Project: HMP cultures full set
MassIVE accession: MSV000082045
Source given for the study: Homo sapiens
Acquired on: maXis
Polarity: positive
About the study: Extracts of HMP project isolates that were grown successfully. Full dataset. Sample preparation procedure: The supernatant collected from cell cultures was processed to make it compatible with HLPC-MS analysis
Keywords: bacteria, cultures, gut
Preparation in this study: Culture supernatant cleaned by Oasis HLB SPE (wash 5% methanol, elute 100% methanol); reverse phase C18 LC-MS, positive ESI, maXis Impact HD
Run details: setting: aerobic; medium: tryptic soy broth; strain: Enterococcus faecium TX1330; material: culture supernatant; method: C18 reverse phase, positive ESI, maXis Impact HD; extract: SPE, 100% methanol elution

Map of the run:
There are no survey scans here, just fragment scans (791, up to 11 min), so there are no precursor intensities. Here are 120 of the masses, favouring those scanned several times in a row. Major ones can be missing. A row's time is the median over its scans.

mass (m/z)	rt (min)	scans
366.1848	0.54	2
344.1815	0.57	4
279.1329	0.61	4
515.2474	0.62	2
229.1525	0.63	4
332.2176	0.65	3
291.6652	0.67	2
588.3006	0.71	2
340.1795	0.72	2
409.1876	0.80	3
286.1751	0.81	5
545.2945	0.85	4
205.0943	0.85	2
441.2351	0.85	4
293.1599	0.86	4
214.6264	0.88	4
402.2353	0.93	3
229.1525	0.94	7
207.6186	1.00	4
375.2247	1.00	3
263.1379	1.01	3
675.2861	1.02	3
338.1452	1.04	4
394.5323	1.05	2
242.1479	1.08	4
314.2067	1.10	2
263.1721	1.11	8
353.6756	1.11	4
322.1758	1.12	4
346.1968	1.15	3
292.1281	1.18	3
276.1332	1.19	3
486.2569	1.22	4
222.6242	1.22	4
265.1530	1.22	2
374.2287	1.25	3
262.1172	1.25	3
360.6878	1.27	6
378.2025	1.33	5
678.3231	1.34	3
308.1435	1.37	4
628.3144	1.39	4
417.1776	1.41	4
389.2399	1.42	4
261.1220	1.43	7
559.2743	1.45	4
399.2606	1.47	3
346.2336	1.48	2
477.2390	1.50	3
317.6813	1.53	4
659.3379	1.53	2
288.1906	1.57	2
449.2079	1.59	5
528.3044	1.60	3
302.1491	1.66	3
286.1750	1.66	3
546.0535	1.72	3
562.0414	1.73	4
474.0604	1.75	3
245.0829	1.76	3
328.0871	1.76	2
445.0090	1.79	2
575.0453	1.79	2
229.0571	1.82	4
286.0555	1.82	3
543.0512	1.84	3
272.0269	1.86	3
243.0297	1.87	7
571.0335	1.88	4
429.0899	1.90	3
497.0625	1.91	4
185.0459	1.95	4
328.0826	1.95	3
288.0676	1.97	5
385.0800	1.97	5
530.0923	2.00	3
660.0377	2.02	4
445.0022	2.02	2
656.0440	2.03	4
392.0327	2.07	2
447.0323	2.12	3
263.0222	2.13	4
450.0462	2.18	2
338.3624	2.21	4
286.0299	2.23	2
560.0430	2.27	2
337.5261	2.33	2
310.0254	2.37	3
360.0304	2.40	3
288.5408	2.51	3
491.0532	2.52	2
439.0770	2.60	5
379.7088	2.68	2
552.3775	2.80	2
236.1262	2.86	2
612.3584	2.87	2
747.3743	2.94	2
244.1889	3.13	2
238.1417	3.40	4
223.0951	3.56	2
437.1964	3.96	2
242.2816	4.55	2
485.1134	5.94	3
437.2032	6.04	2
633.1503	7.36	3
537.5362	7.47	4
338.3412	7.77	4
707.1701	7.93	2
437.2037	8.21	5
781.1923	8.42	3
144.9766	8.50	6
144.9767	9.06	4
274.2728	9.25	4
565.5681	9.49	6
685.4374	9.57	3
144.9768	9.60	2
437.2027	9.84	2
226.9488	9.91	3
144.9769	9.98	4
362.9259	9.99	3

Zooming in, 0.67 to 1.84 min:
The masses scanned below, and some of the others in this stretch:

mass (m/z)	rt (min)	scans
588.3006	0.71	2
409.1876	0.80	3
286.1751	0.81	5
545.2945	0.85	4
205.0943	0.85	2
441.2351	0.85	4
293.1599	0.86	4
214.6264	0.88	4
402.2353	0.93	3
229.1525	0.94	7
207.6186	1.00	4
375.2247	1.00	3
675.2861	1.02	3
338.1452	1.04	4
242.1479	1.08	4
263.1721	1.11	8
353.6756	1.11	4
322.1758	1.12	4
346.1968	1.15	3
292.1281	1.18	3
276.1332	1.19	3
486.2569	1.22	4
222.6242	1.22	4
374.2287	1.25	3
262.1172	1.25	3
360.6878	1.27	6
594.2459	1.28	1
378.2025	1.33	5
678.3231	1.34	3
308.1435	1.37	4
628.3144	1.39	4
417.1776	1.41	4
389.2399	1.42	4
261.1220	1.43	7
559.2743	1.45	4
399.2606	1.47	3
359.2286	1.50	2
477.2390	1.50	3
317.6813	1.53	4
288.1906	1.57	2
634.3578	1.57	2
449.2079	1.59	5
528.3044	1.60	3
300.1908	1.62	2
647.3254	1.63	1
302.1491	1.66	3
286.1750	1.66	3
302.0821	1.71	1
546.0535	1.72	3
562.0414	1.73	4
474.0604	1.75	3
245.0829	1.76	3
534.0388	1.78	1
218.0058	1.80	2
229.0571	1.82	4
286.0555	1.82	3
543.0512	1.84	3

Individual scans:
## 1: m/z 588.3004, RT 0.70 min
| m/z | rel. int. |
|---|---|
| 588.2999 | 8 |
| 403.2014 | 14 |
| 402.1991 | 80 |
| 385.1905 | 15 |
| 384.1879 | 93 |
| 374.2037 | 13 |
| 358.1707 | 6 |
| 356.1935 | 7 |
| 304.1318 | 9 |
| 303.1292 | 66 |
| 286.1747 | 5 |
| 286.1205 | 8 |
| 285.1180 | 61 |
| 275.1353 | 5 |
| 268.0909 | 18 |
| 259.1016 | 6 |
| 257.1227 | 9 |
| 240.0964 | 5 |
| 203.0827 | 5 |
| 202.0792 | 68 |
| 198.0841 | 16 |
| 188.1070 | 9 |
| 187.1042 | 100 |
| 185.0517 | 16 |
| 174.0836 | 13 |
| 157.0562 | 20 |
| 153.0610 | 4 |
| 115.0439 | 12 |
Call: Likely formula C24H41N7O10 ([M+H]+, ion C24H42N7O10+). Confidence 0.94. Class: Carboxylic acids and derivatives.
Peak assignments:
  240.0964 C10H14N3O4+
  268.0909 C11H14N3O5+
  275.1353 C10H19N4O5+
  356.1935 C15H26N5O5+
  588.2999 C24H42N7O10+ (precursor)

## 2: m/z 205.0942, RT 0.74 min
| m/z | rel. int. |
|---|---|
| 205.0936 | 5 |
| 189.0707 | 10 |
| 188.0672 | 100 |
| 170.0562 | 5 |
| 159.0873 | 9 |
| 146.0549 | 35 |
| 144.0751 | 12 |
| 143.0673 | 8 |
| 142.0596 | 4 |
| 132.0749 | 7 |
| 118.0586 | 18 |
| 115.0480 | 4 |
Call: Losses from the precursor: NH3 to 188.0672.

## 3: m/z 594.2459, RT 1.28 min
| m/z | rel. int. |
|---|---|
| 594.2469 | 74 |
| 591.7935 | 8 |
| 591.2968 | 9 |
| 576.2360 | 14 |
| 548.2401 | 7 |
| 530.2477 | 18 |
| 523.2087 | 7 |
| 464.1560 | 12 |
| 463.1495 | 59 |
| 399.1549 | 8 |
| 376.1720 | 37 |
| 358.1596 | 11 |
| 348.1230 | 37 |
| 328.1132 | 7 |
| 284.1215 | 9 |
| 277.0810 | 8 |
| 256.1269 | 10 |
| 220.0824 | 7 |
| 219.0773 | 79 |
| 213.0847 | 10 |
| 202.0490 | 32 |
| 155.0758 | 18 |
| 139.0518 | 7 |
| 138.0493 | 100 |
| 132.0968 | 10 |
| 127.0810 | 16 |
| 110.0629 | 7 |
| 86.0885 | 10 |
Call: Likely formula C23H39N5O11S ([M+H]+, ion C23H40N5O11S+). Confidence 0.96.
Peak assignments:
  328.1132 C13H18N3O7+
  358.1596 C15H24N3O7+
  548.2401 C22H38N5O9S+
  576.2360 C23H38N5O10S+
  594.2469 C23H40N5O11S+ (precursor)

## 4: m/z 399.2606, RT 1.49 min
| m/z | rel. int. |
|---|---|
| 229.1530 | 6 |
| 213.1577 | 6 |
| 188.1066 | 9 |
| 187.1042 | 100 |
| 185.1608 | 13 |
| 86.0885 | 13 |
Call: Ion formula probably C19H35N4O5+. A better scan would help confirm this.

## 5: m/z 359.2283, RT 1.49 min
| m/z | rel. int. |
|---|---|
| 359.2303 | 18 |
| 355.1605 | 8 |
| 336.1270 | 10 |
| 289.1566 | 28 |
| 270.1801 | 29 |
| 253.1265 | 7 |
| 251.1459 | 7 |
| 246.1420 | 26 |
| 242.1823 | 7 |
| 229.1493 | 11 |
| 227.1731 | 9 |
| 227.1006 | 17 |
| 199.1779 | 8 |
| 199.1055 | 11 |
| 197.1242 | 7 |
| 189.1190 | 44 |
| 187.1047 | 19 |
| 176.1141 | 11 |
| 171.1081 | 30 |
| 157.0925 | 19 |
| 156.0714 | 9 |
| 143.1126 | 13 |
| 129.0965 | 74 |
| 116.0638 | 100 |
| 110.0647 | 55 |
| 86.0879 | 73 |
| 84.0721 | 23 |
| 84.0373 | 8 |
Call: Ion formula probably C16H31N4O5+. A better scan would help confirm this. Some main peaks are unassigned, so the spectrum may be mixed.

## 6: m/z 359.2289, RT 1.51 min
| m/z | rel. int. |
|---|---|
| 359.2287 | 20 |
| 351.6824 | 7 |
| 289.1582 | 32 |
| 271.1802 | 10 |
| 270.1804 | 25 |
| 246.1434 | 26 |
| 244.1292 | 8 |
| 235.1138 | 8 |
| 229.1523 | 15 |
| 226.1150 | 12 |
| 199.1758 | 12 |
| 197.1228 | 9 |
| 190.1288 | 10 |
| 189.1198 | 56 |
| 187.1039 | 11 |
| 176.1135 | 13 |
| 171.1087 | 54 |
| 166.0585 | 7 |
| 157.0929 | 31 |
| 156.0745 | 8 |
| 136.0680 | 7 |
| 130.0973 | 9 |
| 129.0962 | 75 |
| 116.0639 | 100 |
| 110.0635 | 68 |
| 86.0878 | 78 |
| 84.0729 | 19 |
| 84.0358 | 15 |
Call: Ion formula probably C16H31N4O5+. A better scan would help confirm this. Some main peaks are unassigned, so the spectrum may be mixed.

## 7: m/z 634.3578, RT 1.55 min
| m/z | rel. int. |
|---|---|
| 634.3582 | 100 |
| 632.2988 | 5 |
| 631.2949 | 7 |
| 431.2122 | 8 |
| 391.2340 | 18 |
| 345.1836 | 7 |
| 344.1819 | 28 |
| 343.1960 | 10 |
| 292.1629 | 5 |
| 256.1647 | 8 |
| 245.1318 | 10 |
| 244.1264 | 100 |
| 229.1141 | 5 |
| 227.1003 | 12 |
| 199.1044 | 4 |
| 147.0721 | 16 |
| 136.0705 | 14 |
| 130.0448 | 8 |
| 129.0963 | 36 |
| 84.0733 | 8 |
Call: Ion formula probably C30H48N7O8+. Confidence 0.61.
Chance of each structure for C30H47N7O8 [M+H]+:
  CC(C)C(NC(=O)C(CCCCN)NC(=O)C(N)Cc1ccc(O)cc1)C(=O)N1CCCC1C(=O)NC(CCC(N)=O)C(=O)O (in silico) (0.20)
  something else (0.80)
Peak assignments:
  136.0705 C3H10N3O3+
  199.1044 C4H15N4O5+
  229.1141 C5H17N4O6+
  244.1264 C8H16N6O3+•
  256.1647 C12H22N3O3+
  343.1960 C15H27N4O5+
  431.2122 C18H31N4O8+
  634.3582 C30H48N7O8+ (precursor)

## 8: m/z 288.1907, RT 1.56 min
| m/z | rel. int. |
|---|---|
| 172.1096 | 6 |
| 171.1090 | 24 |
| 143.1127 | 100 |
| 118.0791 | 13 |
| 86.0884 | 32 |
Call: Likely formula C13H25N3O4 ([M+H]+, ion C13H26N3O4+). Some main peaks are unassigned, so the spectrum may be mixed.

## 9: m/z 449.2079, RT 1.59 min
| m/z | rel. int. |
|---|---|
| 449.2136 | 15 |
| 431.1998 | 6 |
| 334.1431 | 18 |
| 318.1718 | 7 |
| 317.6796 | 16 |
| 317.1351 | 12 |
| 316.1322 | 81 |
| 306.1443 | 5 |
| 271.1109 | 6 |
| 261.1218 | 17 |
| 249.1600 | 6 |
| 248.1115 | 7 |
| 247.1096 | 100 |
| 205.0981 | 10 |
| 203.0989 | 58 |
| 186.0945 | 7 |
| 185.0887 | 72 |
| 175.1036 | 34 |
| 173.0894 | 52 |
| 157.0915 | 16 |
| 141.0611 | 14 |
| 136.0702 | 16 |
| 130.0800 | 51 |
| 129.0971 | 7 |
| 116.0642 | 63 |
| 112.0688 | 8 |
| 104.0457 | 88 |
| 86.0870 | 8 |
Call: [M+H]+ of C18H32N4O7S; a weak lead is CSCCC(NC(=O)C(NC(=O)C(N)C(C)O)C(C)O)C(=O)N1CCCC1C(=O)O or something close to it. Confidence 0.56. Class: Carboxylic acids and derivatives.
Peak assignments:
  136.0702 C3H10N3O3+
  205.0981 C11H13N2O2+
  247.1096 C10H19N2O3S+
  249.1600 C14H21N2O2+
  271.1109 C12H19N2O3S+
  306.1443 C15H20N3O4+
  316.1322 C13H22N3O4S+
  318.1718 C15H28NO4S+
  334.1431 C13H24N3O5S+

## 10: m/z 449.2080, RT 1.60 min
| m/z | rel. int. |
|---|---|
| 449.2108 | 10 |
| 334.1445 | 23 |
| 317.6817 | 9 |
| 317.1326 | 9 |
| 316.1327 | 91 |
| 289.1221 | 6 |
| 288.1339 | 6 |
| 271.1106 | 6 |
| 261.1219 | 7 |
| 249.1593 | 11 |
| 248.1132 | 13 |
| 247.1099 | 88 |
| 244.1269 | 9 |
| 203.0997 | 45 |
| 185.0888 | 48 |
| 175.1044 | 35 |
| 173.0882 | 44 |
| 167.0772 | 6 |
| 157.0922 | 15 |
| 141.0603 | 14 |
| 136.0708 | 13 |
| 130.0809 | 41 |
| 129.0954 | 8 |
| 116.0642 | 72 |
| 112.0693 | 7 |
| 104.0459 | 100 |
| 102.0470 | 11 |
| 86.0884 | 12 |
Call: [M+H]+ of C18H32N4O7S; a weak lead is CSCCC(NC(=O)C(NC(=O)C(N)C(C)O)C(C)O)C(=O)N1CCCC1C(=O)O or something close to it. Confidence 0.56. Class: Carboxylic acids and derivatives.
Peak assignments:
  102.0470 C8H6+•
  136.0708 C3H10N3O3+
  247.1099 C10H19N2O3S+
  249.1593 C14H21N2O2+
  271.1106 C12H19N2O3S+
  288.1339 C15H18N3O3+
  289.1221 C12H21N2O4S+
  316.1327 C13H22N3O4S+

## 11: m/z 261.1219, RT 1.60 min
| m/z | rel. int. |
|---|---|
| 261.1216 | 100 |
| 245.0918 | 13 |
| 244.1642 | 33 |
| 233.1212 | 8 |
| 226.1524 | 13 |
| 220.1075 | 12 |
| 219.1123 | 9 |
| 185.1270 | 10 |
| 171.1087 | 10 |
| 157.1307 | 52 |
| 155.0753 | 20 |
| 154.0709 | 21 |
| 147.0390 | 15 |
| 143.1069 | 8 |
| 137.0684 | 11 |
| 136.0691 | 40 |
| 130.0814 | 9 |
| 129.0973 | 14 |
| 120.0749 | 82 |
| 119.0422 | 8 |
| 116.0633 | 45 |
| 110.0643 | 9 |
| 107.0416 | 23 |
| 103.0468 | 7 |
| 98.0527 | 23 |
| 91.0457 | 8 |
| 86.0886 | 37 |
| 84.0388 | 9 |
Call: Ion formula probably C14H17N2O3+. A better scan would help confirm this. Some main peaks are unassigned, so the spectrum may be mixed.

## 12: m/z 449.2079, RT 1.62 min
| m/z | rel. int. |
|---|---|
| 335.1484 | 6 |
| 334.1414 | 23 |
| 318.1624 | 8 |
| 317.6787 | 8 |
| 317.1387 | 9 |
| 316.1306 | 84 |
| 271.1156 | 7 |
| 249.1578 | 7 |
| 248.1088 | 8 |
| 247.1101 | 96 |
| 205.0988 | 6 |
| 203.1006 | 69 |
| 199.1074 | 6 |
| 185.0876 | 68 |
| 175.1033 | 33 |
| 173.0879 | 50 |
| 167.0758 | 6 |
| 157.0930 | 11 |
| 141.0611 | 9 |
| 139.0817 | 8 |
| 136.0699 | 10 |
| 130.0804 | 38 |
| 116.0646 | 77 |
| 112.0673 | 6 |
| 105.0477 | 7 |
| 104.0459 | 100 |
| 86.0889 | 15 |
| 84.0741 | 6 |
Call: [M+H]+ of C18H32N4O7S; a weak lead is CSCCC(NC(=O)C(NC(=O)C(N)C(C)O)C(C)O)C(=O)N1CCCC1C(=O)O or something close to it. Confidence 0.57. Class: Carboxylic acids and derivatives.
Peak assignments:
  199.1074 C9H15N2O3+
  203.1006 C8H15N2O4+
  205.0988 C8H17N2O2S+
  247.1101 C10H19N2O3S+
  249.1578 C14H21N2O2+
  318.1624 C17H24N3OS+
  334.1414 C13H24N3O5S+

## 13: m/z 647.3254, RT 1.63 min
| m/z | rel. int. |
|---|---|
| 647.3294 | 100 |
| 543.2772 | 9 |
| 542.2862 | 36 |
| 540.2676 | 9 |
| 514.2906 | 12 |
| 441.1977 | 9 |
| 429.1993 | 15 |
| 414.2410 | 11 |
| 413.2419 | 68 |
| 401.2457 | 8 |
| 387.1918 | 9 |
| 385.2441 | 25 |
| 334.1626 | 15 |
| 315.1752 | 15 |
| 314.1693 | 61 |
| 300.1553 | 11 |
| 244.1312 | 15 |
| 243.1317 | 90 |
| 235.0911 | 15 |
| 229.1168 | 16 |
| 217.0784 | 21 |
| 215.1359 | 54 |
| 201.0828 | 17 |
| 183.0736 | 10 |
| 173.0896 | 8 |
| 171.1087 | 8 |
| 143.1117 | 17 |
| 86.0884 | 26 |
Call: Not annotated.

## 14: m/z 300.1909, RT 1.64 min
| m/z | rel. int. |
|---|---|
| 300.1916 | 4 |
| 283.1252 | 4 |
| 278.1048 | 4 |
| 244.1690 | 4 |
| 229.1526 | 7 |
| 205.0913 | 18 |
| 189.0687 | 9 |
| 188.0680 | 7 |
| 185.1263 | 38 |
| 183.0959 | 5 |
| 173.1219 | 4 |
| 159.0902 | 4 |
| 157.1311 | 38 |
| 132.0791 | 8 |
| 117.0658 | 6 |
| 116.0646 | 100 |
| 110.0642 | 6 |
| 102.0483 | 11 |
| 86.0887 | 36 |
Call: Ion formula probably C14H26N3O4+. A better scan would help confirm this. Some main peaks are unassigned, so the spectrum may be mixed.

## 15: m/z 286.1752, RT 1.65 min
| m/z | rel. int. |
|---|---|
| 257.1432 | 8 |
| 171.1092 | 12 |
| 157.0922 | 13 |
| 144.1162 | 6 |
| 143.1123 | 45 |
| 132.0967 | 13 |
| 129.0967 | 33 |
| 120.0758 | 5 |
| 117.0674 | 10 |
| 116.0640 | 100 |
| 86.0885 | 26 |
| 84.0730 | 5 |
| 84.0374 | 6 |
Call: Ion formula probably C13H24N3O4+. Some main peaks are unassigned, so the spectrum may be mixed.

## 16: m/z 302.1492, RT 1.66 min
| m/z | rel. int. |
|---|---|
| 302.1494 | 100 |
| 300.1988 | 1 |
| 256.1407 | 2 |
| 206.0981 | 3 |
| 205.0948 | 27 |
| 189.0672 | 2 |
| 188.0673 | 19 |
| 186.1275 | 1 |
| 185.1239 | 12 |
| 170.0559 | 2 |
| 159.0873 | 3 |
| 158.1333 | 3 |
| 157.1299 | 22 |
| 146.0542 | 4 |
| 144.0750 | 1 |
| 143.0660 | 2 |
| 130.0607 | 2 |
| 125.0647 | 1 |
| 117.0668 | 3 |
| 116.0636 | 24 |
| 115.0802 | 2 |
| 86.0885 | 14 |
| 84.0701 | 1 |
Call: Ion formula probably C16H20N3O3+. A better scan would help confirm this. Some main peaks are unassigned, so the spectrum may be mixed.

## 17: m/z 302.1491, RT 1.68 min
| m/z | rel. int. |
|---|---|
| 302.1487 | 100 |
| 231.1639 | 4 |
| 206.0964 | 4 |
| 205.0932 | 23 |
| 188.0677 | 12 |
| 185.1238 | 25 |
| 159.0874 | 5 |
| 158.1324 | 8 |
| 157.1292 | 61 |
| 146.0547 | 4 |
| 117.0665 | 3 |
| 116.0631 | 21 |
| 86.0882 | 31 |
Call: Ion formula probably C16H20N3O3+. A better scan would help confirm this. Some main peaks are unassigned, so the spectrum may be mixed.

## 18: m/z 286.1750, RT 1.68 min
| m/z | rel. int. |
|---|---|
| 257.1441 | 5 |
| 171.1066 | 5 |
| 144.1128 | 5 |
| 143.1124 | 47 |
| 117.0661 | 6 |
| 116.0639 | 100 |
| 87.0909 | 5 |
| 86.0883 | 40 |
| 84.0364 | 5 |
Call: Likely formula C13H23N3O4 ([M+H]+, ion C13H24N3O4+). Some main peaks are unassigned, so the spectrum may be mixed.

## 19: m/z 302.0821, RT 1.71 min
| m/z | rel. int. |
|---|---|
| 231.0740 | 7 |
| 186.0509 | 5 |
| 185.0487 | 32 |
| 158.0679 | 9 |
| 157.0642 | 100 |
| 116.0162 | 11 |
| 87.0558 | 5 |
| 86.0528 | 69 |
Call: Ion formula probably C14H17NNaO3S+. Another ion of the same compound would help confirm this. Confidence 0.70.
Peak assignments:
  116.0162 C4H6NOS+

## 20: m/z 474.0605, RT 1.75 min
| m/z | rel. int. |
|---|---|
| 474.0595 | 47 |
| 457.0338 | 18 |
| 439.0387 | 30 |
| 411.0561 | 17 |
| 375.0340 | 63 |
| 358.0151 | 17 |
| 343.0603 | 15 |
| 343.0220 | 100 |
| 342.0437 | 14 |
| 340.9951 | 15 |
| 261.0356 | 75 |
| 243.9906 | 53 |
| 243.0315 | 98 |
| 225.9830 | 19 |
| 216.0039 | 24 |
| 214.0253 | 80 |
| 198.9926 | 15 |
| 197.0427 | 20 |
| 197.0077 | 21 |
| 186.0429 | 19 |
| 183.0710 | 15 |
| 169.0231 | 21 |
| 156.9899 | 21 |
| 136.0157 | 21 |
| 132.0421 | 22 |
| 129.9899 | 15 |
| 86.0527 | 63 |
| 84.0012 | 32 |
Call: Losses from the precursor: NH3 to 457.0338. Fragments with one fitting formula: 169.0231 C6H5N2O4+.

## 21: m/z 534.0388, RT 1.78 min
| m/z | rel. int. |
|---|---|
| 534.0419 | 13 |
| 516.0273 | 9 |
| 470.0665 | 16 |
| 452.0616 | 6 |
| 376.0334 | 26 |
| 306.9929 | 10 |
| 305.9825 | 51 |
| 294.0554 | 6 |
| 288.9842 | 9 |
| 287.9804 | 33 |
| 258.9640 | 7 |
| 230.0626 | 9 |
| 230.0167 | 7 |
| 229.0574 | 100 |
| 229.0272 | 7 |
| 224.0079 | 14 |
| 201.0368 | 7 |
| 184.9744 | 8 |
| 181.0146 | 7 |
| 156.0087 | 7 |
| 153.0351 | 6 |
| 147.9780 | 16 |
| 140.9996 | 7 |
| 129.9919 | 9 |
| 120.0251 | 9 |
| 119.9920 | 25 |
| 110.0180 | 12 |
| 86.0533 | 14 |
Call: Ion formula probably C22H18Cl2N5O5S+. Confidence 0.51.
Peak assignments:
  110.0180 C6H6S+•
  119.9920 C2H2NO5+
  258.9640 C4H5Cl2N4O5+
  470.0665 C21H17ClN5O4S+
  516.0273 C22H16Cl2N5O4S+
  534.0419 C22H18Cl2N5O5S+ (precursor)

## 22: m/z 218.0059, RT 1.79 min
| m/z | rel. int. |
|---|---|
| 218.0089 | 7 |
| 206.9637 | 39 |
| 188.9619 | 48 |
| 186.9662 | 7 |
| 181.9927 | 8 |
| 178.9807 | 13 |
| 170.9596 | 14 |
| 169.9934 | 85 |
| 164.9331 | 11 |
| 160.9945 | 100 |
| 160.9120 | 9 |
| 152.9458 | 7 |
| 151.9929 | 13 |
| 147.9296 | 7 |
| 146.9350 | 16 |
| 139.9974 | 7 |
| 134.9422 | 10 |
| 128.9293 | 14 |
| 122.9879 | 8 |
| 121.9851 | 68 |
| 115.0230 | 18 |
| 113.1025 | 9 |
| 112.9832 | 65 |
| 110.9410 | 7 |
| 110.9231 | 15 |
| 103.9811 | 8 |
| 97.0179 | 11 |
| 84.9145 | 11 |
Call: Likely inorganic or metal-containing ion. Confidence 0.80.

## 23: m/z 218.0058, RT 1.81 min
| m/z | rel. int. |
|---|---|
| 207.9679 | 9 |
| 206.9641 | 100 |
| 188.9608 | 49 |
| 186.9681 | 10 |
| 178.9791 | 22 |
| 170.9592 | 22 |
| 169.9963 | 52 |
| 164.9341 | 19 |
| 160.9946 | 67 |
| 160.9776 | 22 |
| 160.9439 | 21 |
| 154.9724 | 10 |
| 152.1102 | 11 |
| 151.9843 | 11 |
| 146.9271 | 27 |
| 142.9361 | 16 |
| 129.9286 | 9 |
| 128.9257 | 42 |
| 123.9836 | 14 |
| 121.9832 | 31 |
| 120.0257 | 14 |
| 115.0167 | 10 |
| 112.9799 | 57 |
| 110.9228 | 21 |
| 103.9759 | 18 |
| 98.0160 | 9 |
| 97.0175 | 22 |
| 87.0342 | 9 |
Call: Likely inorganic or metal-containing ion. A better scan would help confirm this. Confidence 0.78.

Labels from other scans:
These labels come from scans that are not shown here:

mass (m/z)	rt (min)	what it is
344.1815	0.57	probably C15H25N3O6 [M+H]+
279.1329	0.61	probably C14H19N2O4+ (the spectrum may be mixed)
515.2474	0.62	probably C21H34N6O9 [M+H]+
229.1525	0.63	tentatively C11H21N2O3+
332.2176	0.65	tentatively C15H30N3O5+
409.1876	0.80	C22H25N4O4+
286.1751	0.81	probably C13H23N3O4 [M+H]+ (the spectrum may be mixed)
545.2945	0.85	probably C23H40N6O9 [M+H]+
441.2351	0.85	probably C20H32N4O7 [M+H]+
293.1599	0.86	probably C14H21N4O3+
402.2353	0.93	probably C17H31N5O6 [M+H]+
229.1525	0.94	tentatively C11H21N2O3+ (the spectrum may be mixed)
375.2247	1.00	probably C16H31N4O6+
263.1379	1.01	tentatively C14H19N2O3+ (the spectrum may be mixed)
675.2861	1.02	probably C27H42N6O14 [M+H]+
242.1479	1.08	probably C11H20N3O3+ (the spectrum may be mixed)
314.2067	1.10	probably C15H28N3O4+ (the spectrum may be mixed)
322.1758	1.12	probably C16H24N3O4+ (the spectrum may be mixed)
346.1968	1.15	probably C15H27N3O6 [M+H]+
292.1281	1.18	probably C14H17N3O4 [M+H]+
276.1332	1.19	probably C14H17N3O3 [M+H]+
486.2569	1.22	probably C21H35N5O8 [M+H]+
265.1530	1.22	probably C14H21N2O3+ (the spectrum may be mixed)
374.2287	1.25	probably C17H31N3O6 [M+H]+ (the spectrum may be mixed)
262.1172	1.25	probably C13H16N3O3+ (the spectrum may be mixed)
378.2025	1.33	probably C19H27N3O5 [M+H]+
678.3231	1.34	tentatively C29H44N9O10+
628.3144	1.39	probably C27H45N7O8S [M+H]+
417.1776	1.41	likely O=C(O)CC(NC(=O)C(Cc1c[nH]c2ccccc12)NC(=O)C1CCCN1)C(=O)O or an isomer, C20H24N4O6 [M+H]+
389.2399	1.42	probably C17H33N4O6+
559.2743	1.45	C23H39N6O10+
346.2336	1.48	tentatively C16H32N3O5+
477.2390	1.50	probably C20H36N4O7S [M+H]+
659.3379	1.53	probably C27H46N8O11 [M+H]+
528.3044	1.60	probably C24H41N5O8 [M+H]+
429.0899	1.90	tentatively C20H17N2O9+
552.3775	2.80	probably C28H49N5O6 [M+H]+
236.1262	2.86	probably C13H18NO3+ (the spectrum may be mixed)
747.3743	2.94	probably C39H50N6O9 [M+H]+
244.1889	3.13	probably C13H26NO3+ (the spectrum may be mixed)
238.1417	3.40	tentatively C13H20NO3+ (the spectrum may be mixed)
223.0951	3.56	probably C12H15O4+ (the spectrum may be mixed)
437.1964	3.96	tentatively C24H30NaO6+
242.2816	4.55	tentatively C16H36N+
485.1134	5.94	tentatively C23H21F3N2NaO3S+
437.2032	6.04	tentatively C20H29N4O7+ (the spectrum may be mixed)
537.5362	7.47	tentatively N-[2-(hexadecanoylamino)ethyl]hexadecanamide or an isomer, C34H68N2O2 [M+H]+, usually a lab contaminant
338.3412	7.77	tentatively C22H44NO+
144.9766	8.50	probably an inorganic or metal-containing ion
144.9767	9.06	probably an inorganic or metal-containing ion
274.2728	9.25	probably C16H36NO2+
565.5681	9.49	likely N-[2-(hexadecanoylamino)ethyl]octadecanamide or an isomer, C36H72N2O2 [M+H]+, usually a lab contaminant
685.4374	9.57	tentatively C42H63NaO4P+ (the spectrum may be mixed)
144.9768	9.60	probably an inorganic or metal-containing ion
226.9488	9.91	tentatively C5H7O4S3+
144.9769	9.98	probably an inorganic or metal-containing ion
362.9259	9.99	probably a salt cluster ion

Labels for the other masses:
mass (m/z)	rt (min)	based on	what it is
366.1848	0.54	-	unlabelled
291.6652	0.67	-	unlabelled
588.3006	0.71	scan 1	probably C24H41N7O10 [M+H]+
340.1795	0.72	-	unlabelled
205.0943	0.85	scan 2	unlabelled
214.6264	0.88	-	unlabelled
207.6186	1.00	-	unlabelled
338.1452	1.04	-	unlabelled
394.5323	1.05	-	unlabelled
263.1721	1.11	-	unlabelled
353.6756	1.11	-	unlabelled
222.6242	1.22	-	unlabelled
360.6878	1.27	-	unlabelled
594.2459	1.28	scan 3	probably C23H39N5O11S [M+H]+
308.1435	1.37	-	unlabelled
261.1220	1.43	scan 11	tentatively C14H17N2O3+ (the spectrum may be mixed)
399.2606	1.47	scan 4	tentatively C19H35N4O5+
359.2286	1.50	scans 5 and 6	tentatively C16H31N4O5+ (the spectrum may be mixed)
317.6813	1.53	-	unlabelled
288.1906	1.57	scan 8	probably C13H25N3O4 [M+H]+ (the spectrum may be mixed)
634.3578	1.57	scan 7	tentatively C30H48N7O8+
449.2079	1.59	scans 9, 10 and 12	tentatively CSCCC(NC(=O)C(NC(=O)C(N)C(C)O)C(C)O)C(=O)N1CCCC1C(=O)O or an isomer, C18H32N4O7S [M+H]+
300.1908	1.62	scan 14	tentatively C14H26N3O4+ (the spectrum may be mixed)
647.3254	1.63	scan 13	unlabelled
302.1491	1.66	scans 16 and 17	tentatively C16H20N3O3+ (the spectrum may be mixed)
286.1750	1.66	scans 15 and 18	probably C13H23N3O4 [M+H]+ (the spectrum may be mixed)
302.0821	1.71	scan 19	tentatively C14H17NNaO3S+
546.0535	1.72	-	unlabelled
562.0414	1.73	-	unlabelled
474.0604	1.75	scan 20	unlabelled
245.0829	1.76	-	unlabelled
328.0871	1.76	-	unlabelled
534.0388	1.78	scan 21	tentatively C22H18Cl2N5O5S+
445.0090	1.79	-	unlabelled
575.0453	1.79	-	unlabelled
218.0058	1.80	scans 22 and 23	probably an inorganic or metal-containing ion
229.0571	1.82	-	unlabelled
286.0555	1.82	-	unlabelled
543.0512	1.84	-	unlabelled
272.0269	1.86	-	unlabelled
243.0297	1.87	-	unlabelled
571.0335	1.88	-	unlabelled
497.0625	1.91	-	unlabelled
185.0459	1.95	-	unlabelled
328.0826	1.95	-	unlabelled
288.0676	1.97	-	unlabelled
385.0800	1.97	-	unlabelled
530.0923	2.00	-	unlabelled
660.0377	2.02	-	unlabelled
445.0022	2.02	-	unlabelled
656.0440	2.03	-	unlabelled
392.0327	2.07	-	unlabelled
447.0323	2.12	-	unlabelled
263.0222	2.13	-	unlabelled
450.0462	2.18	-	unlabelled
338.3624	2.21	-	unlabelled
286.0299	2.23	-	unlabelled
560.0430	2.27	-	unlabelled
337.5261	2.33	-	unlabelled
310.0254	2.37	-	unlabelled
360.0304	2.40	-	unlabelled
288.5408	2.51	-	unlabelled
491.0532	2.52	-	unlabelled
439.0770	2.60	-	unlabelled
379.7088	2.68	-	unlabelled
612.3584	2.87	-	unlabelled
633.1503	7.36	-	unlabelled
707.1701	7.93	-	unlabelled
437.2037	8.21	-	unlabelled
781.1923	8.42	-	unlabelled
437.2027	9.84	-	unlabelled